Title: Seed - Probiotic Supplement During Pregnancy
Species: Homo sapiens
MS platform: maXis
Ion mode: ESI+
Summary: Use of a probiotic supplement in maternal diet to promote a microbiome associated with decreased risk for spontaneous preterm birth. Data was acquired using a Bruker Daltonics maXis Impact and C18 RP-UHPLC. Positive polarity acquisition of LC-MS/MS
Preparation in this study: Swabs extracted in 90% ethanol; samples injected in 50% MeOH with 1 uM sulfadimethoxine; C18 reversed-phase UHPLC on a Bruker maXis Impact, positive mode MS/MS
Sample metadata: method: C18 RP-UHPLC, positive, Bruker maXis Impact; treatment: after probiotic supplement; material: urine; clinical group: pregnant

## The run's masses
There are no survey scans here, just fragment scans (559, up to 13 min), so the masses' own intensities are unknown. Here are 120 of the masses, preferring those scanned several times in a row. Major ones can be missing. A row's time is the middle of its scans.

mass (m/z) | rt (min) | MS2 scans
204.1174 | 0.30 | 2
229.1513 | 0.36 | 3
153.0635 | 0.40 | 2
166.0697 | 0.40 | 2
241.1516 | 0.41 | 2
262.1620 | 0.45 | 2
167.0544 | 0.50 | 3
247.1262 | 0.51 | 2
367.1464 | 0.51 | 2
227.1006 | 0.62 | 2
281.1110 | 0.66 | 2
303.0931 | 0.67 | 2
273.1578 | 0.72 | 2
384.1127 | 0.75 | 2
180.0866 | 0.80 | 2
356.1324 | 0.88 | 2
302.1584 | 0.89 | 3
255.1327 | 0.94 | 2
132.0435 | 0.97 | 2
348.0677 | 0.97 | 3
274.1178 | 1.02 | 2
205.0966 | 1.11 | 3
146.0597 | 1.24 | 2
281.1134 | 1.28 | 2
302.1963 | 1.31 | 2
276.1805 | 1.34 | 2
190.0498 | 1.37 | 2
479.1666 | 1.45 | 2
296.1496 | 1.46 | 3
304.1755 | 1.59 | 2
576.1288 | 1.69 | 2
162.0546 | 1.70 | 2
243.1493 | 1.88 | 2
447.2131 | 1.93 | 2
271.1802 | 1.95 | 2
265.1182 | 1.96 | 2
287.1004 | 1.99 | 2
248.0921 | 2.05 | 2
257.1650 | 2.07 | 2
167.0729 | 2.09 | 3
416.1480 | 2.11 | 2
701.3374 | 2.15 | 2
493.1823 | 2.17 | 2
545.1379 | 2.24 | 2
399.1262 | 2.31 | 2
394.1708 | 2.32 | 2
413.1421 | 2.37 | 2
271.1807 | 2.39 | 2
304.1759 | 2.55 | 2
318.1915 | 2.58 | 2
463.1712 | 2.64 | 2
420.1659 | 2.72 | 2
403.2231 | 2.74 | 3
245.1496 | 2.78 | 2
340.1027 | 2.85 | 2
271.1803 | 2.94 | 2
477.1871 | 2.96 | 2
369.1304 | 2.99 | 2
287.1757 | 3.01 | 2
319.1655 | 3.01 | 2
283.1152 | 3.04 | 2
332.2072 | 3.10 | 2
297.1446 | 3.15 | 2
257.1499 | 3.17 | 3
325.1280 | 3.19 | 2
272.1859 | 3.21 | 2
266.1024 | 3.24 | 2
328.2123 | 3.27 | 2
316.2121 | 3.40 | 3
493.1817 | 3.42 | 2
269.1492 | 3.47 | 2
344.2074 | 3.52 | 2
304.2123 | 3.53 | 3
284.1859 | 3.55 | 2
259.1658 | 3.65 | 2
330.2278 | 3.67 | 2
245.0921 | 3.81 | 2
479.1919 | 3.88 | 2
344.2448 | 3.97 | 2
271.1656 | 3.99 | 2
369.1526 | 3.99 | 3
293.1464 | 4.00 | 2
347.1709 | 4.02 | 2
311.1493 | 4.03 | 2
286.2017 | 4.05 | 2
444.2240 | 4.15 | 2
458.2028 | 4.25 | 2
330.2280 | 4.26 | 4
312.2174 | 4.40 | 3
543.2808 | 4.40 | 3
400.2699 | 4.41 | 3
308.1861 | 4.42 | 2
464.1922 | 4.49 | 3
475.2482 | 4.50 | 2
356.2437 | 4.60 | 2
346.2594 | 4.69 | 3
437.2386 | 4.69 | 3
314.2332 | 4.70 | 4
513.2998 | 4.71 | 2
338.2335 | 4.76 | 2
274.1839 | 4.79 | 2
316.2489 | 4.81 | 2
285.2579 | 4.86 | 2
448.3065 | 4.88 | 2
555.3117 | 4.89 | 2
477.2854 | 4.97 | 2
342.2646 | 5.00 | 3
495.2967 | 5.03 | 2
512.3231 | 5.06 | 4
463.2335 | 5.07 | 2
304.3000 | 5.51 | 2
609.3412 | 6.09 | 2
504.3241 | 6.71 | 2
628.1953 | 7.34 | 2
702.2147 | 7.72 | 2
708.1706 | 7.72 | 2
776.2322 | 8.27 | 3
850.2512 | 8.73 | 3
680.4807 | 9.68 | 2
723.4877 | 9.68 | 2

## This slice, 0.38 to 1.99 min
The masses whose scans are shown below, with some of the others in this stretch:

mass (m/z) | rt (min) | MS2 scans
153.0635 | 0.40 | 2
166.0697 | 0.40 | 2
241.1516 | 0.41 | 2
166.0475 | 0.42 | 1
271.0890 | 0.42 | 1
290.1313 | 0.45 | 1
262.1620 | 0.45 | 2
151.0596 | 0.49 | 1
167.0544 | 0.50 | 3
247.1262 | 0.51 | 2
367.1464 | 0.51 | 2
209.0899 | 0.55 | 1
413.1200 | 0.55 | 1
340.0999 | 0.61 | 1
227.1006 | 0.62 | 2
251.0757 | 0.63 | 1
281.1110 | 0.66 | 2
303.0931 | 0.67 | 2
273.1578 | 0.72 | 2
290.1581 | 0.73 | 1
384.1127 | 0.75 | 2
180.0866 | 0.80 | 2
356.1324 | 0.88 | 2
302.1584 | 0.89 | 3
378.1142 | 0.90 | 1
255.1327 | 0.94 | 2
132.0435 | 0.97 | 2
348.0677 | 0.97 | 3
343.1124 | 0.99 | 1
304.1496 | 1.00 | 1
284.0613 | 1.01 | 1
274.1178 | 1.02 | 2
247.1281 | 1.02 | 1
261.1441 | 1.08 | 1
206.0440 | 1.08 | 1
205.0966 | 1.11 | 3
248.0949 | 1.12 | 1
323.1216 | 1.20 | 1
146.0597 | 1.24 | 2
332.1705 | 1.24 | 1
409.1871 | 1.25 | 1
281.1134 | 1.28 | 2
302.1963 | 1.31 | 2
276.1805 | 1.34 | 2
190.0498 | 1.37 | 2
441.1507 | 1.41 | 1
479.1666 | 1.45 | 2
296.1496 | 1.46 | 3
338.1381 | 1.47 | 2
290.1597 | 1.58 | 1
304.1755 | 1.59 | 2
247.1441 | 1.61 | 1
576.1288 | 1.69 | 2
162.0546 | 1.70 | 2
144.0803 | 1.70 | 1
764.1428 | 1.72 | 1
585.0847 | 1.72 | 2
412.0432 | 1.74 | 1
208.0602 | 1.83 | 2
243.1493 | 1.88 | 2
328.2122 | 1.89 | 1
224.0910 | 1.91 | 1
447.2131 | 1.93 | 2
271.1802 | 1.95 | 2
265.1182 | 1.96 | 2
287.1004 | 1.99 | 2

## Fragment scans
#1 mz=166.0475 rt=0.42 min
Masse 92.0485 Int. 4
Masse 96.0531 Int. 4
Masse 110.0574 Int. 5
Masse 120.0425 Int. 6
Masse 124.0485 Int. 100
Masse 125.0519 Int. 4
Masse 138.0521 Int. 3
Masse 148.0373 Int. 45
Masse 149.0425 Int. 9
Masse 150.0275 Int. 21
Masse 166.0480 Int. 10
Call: Best ion formula, uncertain: C6H9NNaO3+.
Peaks:
- 92.0485 C6H6N+
- 110.0574 C4H9NNaO+ (loss of C2O2)
- 120.0425 C5H7NNaO+ (loss of CH2O2)
- 148.0373 C6H7NNaO2+ (loss of H2O)
- 166.0480 C6H9NNaO3+ (precursor)

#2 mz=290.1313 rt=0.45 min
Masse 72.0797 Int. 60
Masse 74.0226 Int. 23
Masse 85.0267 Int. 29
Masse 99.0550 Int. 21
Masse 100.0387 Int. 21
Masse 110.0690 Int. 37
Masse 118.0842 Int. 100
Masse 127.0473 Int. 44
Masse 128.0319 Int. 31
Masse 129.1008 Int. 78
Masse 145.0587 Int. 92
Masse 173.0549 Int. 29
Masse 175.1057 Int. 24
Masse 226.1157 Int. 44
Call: Mass differences fit CH2O2 + H2O to 226.1157, C6H12O6 to 110.0690. By mass alone: 99.0550 C4H7N2O+, 74.0226 C2H4NO2+, 72.0797 C4H10N+.

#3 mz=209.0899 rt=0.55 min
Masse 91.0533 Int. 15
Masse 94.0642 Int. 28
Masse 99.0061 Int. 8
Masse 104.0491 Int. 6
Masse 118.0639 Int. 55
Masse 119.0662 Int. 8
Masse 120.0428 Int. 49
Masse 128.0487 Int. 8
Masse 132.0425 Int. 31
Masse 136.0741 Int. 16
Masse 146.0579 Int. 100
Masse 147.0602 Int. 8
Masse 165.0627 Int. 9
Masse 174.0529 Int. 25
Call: Mass differences fit H2O + NH3 to 174.0529. By mass alone: 104.0491 C7H6N+.

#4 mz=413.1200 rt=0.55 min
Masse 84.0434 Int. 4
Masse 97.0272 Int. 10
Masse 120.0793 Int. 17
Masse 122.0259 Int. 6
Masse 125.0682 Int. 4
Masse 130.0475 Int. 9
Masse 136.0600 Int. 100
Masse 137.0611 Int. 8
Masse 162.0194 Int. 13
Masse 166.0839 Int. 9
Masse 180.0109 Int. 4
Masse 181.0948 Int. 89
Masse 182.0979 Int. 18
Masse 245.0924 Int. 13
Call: Likely formula C15H20N6O6S ([M+H]+, ion C15H21N6O6S+). Likely class: 5'-deoxyribonucleosides.
Possible structures for C15H20N6O6S [M+H]+ (probability):
- CC(=O)NC(CSCC1OC(n2cnc3c(N)ncnc32)C(O)C1O)C(=O)O (in silico) 22%
- not listed 78%
Peaks:
- 84.0434 C4H6NO+
- 120.0793 C8H10N+
- 122.0259 C3H8NO2S+
- 136.0600 C4H10NO4+

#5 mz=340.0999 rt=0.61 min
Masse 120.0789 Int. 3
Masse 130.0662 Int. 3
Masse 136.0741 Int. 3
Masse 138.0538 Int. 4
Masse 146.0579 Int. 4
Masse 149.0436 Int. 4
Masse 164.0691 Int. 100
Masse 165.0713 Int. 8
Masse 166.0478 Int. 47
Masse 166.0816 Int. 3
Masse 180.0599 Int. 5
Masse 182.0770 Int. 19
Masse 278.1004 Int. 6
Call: Best ion formula, uncertain: C15H18NO8+.
Peaks:
- 164.0691 C9H10NO2+ (loss of C6H8O6)
- 278.1004 C14H16NO5+ (loss of CH2O3)

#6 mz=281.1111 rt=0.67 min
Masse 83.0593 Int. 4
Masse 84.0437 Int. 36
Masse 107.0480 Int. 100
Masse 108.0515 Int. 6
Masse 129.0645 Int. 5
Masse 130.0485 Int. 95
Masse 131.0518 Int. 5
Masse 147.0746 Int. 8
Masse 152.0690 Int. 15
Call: Likely formula C13H16N2O5 ([M+H]+, ion C13H17N2O5+). Likely class: Carboxylic acids and derivatives.
Possible structures for C13H16N2O5 [M+H]+ (probability):
- NC(=O)CCC(NC(=O)Cc1ccc(O)cc1)C(=O)O (in silico) 21%
- 3-hydroxyphenylacetoylglutamine, NC(=O)CCC(NC(=O)Cc1cccc(O)c1)C(=O)O 8%
- not listed 71%
Peaks:
- 83.0593 C4H7N2+ (loss of C9H10O5)
- 84.0437 C4H6NO+ (loss of C9H11NO4)
- 107.0480 C7H7O+ (loss of C6H10N2O4)
- 129.0645 C5H9N2O2+ (loss of C8H8O3)
- 130.0485 C5H8NO3+ (loss of C8H9NO2)
- 152.0690 C8H10NO2+ (loss of C5H7NO3)

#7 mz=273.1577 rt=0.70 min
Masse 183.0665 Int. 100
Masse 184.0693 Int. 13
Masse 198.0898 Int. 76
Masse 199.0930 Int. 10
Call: Likely formula C16H20N2O2 ([M+H]+, ion C16H21N2O2+). Likely class: Benzene and substituted derivatives.
Possible structures for C16H20N2O2 [M+H]+ (probability):
- 4-[1-[2-(methylamino)ethoxy]-1-pyridin-2-ylethyl]phenol, CNCCOC(C)(c1ccc(O)cc1)c1ccccn1 9%
- CNCCOC(C)(c1cccc(O)c1)c1ccccn1 (in silico) 4%
- not listed 87%
Peaks:
- 183.0665 C12H9NO+•
- 198.0898 C13H12NO+ (loss of C3H9NO)

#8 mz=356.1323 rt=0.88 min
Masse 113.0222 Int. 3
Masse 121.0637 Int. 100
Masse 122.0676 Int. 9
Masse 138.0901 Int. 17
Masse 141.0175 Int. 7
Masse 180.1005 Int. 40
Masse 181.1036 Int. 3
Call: Likely formula C16H21NO8 ([M+H]+, ion C16H22NO8+). Likely class: Organooxygen compounds.
Possible structures for C16H21NO8 [M+H]+ (probability):
- CC(=O)NCCc1ccc(OC2OC(C(=O)O)C(O)C(O)C2O)cc1 (in silico) 21%
- not listed 79%
Peaks:
- 121.0637 C8H9O+
- 138.0901 C8H12NO+
- 141.0175 C6H5O4+
- 180.1005 C10H14NO2+ (loss of C6H8O6)

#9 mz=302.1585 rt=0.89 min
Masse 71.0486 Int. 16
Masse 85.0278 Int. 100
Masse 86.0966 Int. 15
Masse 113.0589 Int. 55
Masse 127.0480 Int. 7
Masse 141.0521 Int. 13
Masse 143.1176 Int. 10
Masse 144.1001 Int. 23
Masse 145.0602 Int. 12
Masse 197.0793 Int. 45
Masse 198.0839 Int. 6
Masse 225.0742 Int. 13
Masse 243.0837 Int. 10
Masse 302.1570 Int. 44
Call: [M+H]+ of CAR 7:2;O2, C14H23NO6 (rule-based lipid annotation).
Peaks:
- 71.0486 C4H7O+
- 85.0278 C4H5O2+
- 86.0966 C5H12N+
- 113.0589 C6H9O2+ (loss of C8H15NO4)
- 197.0793 C10H13O4+ (loss of C4H11NO2)
- 225.0742 C11H13O5+
- 302.1570 C14H24NO6+ (precursor)

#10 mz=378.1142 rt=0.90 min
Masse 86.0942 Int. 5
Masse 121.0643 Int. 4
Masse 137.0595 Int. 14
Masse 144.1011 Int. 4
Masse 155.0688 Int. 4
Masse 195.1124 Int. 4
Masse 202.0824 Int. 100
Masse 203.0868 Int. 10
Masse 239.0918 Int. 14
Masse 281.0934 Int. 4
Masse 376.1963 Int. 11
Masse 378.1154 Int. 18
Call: Appears at about the same time as scan 8, and the two masses fit one molecule, C16H21NO8, as [M+H]+ there and [M+Na]+ here. The ion is then C16H21NNaO8+.
Peaks:
- 121.0643 C8H9O+
- 137.0595 C8H9O2+
- 202.0824 C10H13NNaO2+ (loss of C6H8O6)
- 239.0918 C12H15O5+ (loss of C4H6NNaO3)
- 378.1154 C16H21NNaO8+ (precursor)

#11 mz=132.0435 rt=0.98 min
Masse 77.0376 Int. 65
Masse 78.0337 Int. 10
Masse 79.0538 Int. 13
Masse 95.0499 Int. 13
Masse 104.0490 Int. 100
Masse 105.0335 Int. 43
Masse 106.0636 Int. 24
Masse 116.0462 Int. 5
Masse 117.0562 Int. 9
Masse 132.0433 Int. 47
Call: Ion formula C8H6NO+; adduct and structure open.
Possible structures for C8H5NO [M+H]+ (probability):
- 4-cyanobenzaldehyde, N#Cc1ccc(C=O)cc1 9%
- indol-5-one, O=C1C=CC2=NC=CC2=C1 4%
- 3-methylidene-6-oxocyclohexa-1,4-diene-1-carbonitrile, C=C1C=CC(=O)C(C#N)=C1 3%
- not listed 84%
Peaks:
- 77.0376 C6H5+ (loss of C2HNO)
- 78.0337 C5H4N+ (loss of C3H2O)
- 104.0490 C7H6N+ (loss of CO)
- 105.0335 C7H5O+ (loss of HCN)
- 132.0433 C8H6NO+ (precursor)

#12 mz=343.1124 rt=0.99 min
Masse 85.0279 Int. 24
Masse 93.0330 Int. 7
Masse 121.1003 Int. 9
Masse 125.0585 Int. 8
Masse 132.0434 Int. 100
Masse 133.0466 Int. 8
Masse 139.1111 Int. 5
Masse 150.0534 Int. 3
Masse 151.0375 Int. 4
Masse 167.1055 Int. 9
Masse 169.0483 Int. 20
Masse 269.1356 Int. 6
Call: Likely formula C14H15NO8 ([M+NH4]+, ion C14H19N2O8+). Another ion of the same compound would help confirm this.
Peaks:
- 85.0279 C4H5O2+
- 93.0330 C6H5O+
- 121.1003 C9H13+
- 125.0585 C7H9O2+
- 132.0434 C8H6NO+
- 139.1111 C9H15O+
- 151.0375 C8H7O3+ (loss of C6H12N2O5)
- 167.1055 C10H15O2+ (loss of C4H4N2O6)
- 169.0483 C8H9O4+ (loss of C6H10N2O4)

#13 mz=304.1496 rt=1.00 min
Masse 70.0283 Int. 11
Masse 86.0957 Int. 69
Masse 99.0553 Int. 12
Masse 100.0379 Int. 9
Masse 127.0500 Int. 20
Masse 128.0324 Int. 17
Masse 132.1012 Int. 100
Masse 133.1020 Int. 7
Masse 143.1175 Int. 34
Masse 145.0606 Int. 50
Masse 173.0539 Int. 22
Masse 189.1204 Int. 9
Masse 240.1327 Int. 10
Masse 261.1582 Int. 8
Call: Likely formula C12H21N3O6 ([M+H]+, ion C12H22N3O6+). Likely class: Polypeptides.
Possible structures for C12H21N3O6 [M+H]+ (probability):
- Asp-Gly-Leu, CC(C)CC(NC(=O)CNC(=O)C(N)CC(=O)O)C(=O)O 16%
- Asp-Gly-Ile, CCC(C)C(NC(=O)CNC(=O)C(N)CC(=O)O)C(=O)O 9%
- not listed 75%
Peaks:
- 70.0283 C3H4NO+
- 86.0957 C5H12N+
- 99.0553 C4H7N2O+
- 100.0379 C4H6NO2+
- 127.0500 C5H7N2O2+ (loss of C7H15NO4)
- 132.1012 C6H14NO2+ (loss of C6H8N2O4)
- 143.1175 C7H15N2O+ (loss of C5H7NO5)
- 145.0606 C5H9N2O3+ (loss of C7H13NO3)
- 240.1327 C11H18N3O3+ (loss of CH2O2 + H2O)

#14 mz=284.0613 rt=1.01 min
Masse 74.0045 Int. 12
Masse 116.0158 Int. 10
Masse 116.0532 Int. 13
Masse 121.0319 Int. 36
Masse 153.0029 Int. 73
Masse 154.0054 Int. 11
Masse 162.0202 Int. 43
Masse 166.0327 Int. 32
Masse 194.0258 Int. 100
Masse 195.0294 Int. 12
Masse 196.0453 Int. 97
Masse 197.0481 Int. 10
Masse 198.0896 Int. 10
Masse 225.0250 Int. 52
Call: Likely formula C9H17NO5S2 ([M+H]+, ion C9H18NO5S2+). This scan alone may not settle the call.
Possible structures for C9H17NO5S2 [M+H]+ (probability):
- CC(=O)NC(CSCCCS(C)(=O)=O)C(=O)O (in silico) 12%
- not listed 88%
Peaks:
- 116.0158 C4H6NOS+ (loss of C5H12O4S)
- 116.0532 C5H10NS+ (loss of C4H8O5S)
- 121.0319 C4H9O2S+ (loss of C5H9NO3S)
- 153.0029 C4H9O2S2+ (loss of C5H9NO3)
- 166.0327 C8H8NOS+
- 194.0258 C9H8NO2S+
- 196.0453 C6H14NO2S2+ (loss of C3H4O3)
- 225.0250 C7H13O4S2+ (loss of C2H5NO)

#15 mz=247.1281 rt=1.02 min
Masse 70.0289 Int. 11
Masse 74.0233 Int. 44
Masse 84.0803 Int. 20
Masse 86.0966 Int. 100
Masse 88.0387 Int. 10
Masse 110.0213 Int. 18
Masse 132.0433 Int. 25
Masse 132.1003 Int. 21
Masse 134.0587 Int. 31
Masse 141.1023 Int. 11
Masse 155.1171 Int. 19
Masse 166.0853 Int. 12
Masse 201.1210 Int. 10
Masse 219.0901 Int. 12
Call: Likely formula C10H18N2O5 ([M+H]+, ion C10H19N2O5+).
Possible structures for C10H18N2O5 [M+H]+ (probability):
- aspartylleucine, CC(C)CC(NC(=O)C(N)CC(=O)O)C(=O)O 9%
- beta-Aspartylleucine, CC(C)CC(NC(=O)CC(N)C(=O)O)C(=O)O 6%
- Asp-Ile, CCC(C)C(NC(=O)C(N)CC(=O)O)C(=O)O 3%
- not listed 82%
Peaks:
- 70.0289 C3H4NO+ (loss of C7H15NO4)
- 74.0233 C2H4NO2+ (loss of C8H15NO3)
- 84.0803 C5H10N+ (loss of C5H9NO5)
- 86.0966 C5H12N+ (loss of C5H7NO5)
- 88.0387 C3H6NO2+ (loss of C7H13NO3)
- 132.0433 C8H6NO+
- 134.0587 C8H8NO+
- 141.1023 C7H13N2O+ (loss of C3H6O4)
- 155.1171 C8H15N2O+ (loss of C2H4O4)
- 166.0853 C9H12NO2+

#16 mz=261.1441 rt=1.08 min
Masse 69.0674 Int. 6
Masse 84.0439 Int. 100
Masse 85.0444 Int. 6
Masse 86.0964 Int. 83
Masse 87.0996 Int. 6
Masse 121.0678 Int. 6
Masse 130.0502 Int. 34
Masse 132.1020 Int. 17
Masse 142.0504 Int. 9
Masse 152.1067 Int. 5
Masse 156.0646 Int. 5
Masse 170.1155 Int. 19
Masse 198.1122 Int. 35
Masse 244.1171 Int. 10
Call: Putatively gamma-Glutamylleucine (C11H20N2O5, [M+H]+): CC(C)CC(N=C(O)CCC(N)C(=O)O)C(=O)O No standard was run, so an isomer is possible.
Peaks:
- 84.0439 C4H6NO+ (loss of C7H15NO4)
- 86.0964 C5H12N+ (loss of C6H9NO5)
- 130.0502 C5H8NO3+ (loss of C6H13NO2)
- 132.1020 C6H14NO2+ (loss of C5H7NO3)
- 142.0504 C6H8NO3+ (loss of C5H13NO2)
- 152.1067 C9H14NO+ (loss of C2H7NO4)
- 198.1122 C10H16NO3+ (loss of CH5NO2)

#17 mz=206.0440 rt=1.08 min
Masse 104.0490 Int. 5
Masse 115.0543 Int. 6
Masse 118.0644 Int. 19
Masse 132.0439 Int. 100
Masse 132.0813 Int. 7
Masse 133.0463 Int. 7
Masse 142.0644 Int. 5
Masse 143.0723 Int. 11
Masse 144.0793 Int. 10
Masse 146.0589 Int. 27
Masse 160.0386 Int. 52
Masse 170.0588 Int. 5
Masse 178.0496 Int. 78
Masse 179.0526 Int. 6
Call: [M+H]+ of C10H7NO4. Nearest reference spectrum xanthurenic acid, O=C(O)c1cc(O)c2cccc(O)c2n1; the fit is partial, so an isomer is as likely.
Peaks:
- 104.0490 C7H6N+ (loss of C3H2O4)
- 132.0439 C8H6NO+ (loss of C2H2O3)
- 160.0386 C9H6NO2+ (loss of CH2O2)
- 178.0496 C9H8NO3+ (loss of CO)

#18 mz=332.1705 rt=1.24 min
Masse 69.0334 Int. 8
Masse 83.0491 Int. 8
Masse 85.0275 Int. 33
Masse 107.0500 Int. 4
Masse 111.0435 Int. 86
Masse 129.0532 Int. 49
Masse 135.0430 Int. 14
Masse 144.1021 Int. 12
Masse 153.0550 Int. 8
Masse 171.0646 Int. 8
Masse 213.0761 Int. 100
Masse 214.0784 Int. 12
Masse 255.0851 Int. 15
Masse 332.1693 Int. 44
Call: Probably CAR 8:2;O3, C15H25NO7, as [M+H]+.
Peaks:
- 69.0334 C4H5O+
- 83.0491 C5H7O+
- 85.0275 C4H5O2+
- 111.0435 C6H7O2+
- 129.0532 C6H9O3+
- 135.0430 C8H7O2+
- 144.1021 C7H14NO2+ (loss of C8H12O5)
- 153.0550 C8H9O3+ (loss of C7H17NO4)
- 171.0646 C8H11O4+ (loss of C7H15NO3)
- 213.0761 C10H13O5+ (loss of C5H13NO2)
- 255.0851 C12H15O6+
- 332.1693 C15H26NO7+ (precursor)

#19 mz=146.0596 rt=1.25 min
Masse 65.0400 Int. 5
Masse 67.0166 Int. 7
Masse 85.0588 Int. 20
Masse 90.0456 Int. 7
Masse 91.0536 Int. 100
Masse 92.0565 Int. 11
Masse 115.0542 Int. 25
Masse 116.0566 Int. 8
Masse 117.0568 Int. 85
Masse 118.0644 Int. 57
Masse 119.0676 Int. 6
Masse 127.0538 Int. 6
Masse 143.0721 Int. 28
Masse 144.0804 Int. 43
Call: Ion formula C9H8NO+; adduct and structure open. Likely class: Indoles and derivatives.
Peaks:
- 67.0166 C4H3O+ (loss of C5H5N)
- 91.0536 C7H7+ (loss of C2HNO)
- 117.0568 C8H7N+•
- 118.0644 C8H8N+ (loss of CO)

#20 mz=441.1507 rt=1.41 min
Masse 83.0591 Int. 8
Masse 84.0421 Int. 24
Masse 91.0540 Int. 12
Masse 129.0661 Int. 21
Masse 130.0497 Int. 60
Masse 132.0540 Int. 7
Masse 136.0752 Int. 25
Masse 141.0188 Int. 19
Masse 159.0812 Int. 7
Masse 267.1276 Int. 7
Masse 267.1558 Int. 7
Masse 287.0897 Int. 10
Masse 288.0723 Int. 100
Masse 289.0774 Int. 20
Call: Likely formula C19H24N2O10 ([M+H]+, ion C19H25N2O10+). Likely class: Carboxylic acids and derivatives.
Possible structures for C19H24N2O10 [M+H]+ (probability):
- NC(=O)CCC(NC(=O)Cc1ccccc1)C(=O)OC1OC(C(=O)O)C(O)C(O)C1O (in silico) 13%
- not listed 87%
Peaks:
- 83.0591 C4H7N2+
- 91.0540 C7H7+
- 129.0661 C5H9N2O2+
- 130.0497 C5H8NO3+
- 136.0752 C8H10NO+
- 141.0188 C6H5O4+
- 159.0812 C11H11O+
- 287.0897 C16H15O5+ (loss of C3H10N2O5)
- 288.0723 C11H14NO8+ (loss of C8H11NO2)

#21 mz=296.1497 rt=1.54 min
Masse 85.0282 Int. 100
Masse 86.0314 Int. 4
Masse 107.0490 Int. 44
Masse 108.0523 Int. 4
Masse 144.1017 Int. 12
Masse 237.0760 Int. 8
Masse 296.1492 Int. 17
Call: Ion formula C15H22NO5+; adduct and structure open. Likely class: Fatty Acyls.
Possible structures for C15H21NO5 [M+H]+ (probability):
- 4-hydroxyphenylacetoylcarnitine, C[N+](C)(C)CC(CC(=O)[O-])OC(=O)Cc1ccc(O)cc1 28%
- C[N+](C)(C)CC(CC(=O)[O-])OC(=O)Cc1cccc(O)c1 (in silico) 3%
- not listed 69%
Peaks:
- 85.0282 C4H5O2+
- 107.0490 C7H7O+ (loss of C8H15NO4)
- 144.1017 C7H14NO2+ (loss of C8H8O3)
- 237.0760 C12H13O5+ (loss of C3H9N)
- 296.1492 C15H22NO5+ (precursor)

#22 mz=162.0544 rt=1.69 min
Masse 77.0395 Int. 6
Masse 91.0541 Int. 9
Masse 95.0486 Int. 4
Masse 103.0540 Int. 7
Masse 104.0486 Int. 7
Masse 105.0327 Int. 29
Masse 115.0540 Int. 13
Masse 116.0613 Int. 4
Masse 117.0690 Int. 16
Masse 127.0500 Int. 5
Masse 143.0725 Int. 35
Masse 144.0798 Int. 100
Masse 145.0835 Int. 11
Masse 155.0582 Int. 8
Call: Ion formula C9H8NO2+; adduct and structure open. Some main peaks are unassigned, so the spectrum may be mixed.

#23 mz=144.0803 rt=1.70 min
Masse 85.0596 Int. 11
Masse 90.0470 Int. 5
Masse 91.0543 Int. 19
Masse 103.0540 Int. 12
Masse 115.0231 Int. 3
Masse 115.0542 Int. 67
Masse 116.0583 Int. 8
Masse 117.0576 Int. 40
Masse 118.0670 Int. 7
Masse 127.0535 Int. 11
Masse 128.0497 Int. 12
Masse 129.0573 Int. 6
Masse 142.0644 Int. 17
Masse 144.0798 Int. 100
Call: Ion formula C10H10N+; adduct and structure open. Likely class: Indoles and derivatives.
Peaks:
- 91.0543 C7H7+ (loss of C3H3N)
- 103.0540 C8H7+ (loss of C2H3N)
- 115.0542 C9H7+ (loss of CH3N)
- 117.0576 C8H7N+•
- 127.0535 C10H7+ (loss of NH3)
- 128.0497 C9H6N+ (loss of CH4)
- 144.0798 C10H10N+ (precursor)

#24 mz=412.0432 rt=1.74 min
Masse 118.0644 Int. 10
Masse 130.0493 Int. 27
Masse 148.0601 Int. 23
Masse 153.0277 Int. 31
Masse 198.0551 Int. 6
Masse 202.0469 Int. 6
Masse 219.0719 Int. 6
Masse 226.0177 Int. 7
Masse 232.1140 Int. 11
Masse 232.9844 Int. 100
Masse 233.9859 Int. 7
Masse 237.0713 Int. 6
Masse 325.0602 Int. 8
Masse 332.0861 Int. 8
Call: By mass alone: 130.0493 C5H8NO3+, 118.0644 C8H8N+.

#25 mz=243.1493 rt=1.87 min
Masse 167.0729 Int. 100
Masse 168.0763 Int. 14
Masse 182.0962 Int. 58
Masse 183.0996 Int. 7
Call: Ion formula C15H19N2O+; adduct and structure open.
Possible structures for C15H18N2O [M+H]+ (probability):
- 2-(1-phenyl-1-pyridin-2-ylethoxy)ethanamine, CC(OCCN)(c1ccccc1)c1ccccn1 16%
- C[N+](C)([O-])CC(c1ccccc1)c1ccccn1 (in silico) 3%
- not listed 81%
Peaks:
- 167.0729 C12H9N+•
- 182.0962 C13H12N+ (loss of C2H7NO)

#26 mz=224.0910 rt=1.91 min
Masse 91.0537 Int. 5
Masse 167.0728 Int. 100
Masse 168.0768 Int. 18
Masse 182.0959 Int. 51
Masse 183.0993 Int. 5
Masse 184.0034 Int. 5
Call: Best ion formula, uncertain: C11H14NO4+. Some main peaks are unassigned, so the spectrum may be mixed.

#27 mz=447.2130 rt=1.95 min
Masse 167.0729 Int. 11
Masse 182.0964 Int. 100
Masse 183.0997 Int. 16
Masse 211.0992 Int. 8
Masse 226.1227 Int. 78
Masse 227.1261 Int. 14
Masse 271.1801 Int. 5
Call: Formula candidates: C23H31N2O7+ 0.29.

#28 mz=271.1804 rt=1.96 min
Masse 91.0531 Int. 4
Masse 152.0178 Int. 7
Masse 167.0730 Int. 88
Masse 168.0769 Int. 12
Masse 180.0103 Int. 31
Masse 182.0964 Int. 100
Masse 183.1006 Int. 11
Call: Neutral formula C17H22N2O ([M+H]+); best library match Doxylamine, SMILES CN(C)CCOC(C)(c1ccccc1)c1ccccn1. Regioisomers cannot be ruled out by MS2.
Peaks:
- 167.0730 C12H9N+•
- 182.0964 C13H12N+ (*C(C)(c1ccccc1)c1ccccn1)

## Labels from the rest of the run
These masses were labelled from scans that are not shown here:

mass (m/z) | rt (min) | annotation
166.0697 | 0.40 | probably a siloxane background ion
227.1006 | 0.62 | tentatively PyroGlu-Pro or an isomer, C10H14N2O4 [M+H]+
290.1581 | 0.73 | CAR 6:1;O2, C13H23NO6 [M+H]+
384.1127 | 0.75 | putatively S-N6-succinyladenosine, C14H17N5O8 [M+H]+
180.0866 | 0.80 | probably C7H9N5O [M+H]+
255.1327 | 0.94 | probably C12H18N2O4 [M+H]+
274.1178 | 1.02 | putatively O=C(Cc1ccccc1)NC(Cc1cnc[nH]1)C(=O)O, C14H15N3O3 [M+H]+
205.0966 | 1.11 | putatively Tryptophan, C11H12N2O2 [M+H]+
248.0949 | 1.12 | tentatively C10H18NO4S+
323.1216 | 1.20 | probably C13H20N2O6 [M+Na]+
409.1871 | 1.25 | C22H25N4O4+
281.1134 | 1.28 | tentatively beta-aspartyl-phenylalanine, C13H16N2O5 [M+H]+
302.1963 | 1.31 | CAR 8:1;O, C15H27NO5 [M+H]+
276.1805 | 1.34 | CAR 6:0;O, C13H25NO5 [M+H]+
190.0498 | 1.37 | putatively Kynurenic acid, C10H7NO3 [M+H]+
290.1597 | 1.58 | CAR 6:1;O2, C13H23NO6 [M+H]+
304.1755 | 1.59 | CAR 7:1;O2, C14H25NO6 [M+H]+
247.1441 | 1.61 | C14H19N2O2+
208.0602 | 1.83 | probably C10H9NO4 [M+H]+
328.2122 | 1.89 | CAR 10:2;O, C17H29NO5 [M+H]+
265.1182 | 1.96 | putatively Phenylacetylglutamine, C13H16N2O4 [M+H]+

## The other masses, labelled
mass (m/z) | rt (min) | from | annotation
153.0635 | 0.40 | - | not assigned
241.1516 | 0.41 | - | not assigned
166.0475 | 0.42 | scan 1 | tentatively C6H9NNaO3+
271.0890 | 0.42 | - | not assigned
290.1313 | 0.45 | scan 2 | not assigned
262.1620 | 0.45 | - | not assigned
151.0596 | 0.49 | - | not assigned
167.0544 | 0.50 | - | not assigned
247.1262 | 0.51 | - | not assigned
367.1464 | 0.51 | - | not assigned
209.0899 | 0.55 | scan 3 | not assigned
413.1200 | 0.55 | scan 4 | probably C15H20N6O6S [M+H]+
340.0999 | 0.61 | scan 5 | tentatively C15H18NO8+
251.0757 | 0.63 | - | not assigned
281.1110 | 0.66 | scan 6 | probably C13H16N2O5 [M+H]+
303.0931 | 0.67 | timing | probably [M+Na]+ of the molecule that gives 281.1110 (C13H16N2O5)
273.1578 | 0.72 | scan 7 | probably C16H20N2O2 [M+H]+
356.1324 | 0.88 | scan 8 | probably C16H21NO8 [M+H]+
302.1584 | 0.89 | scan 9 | CAR 7:2;O2, C14H23NO6 [M+H]+
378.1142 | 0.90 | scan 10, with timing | probably [M+Na]+ of the molecule that gives 356.1324 (C16H21NO8)
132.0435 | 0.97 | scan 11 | C8H6NO+
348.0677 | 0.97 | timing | probably [M+Na]+ of the molecule that gives 343.1124 (C14H15NO8)
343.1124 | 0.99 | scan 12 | probably C14H15NO8 [M+NH4]+
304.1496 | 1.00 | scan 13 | probably C12H21N3O6 [M+H]+
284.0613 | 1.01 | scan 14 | probably C9H17NO5S2 [M+H]+
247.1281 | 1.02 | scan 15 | probably C10H18N2O5 [M+H]+
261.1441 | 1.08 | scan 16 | putatively gamma-Glutamylleucine or an isomer, C11H20N2O5 [M+H]+
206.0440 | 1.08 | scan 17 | tentatively xanthurenic acid or an isomer, C10H7NO4 [M+H]+
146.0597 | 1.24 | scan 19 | C9H8NO+
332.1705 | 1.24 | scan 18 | likely CAR 8:2;O3, C15H25NO7 [M+H]+
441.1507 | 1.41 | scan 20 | probably C19H24N2O10 [M+H]+
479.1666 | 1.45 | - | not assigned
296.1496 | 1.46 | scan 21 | C15H22NO5+
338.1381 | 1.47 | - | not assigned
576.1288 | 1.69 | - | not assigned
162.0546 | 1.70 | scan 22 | probably C9H8NO2+ (the spectrum may be mixed)
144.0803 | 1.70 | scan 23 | C10H10N+
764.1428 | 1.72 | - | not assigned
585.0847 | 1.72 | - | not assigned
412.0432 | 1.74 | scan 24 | not assigned
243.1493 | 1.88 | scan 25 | C15H19N2O+
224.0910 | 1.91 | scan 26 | tentatively C11H14NO4+ (the spectrum may be mixed)
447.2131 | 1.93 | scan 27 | not assigned
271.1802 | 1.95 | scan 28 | putatively Doxylamine, C17H22N2O [M+H]+
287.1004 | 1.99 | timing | probably [M+Na]+ of the molecule that gives 265.1182 (putatively Phenylacetylglutamine)

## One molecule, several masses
- At 0.66 min, 2 masses probably come from one molecule, C13H16N2O5: 281.1110 [M+H]+ and 303.0931 [M+Na]+.
- At 0.88 min, 2 masses probably come from one molecule, C16H21NO8: 356.1324 [M+H]+ and 378.1142 [M+Na]+.
- At 0.99 min, 2 masses probably come from one molecule, C14H15NO8: 343.1124 [M+NH4]+ and 348.0677 [M+Na]+.
- At 1.96 min, 2 masses probably come from one molecule, putatively Phenylacetylglutamine (C13H16N2O4): 265.1182 [M+H]+ and 287.1004 [M+Na]+.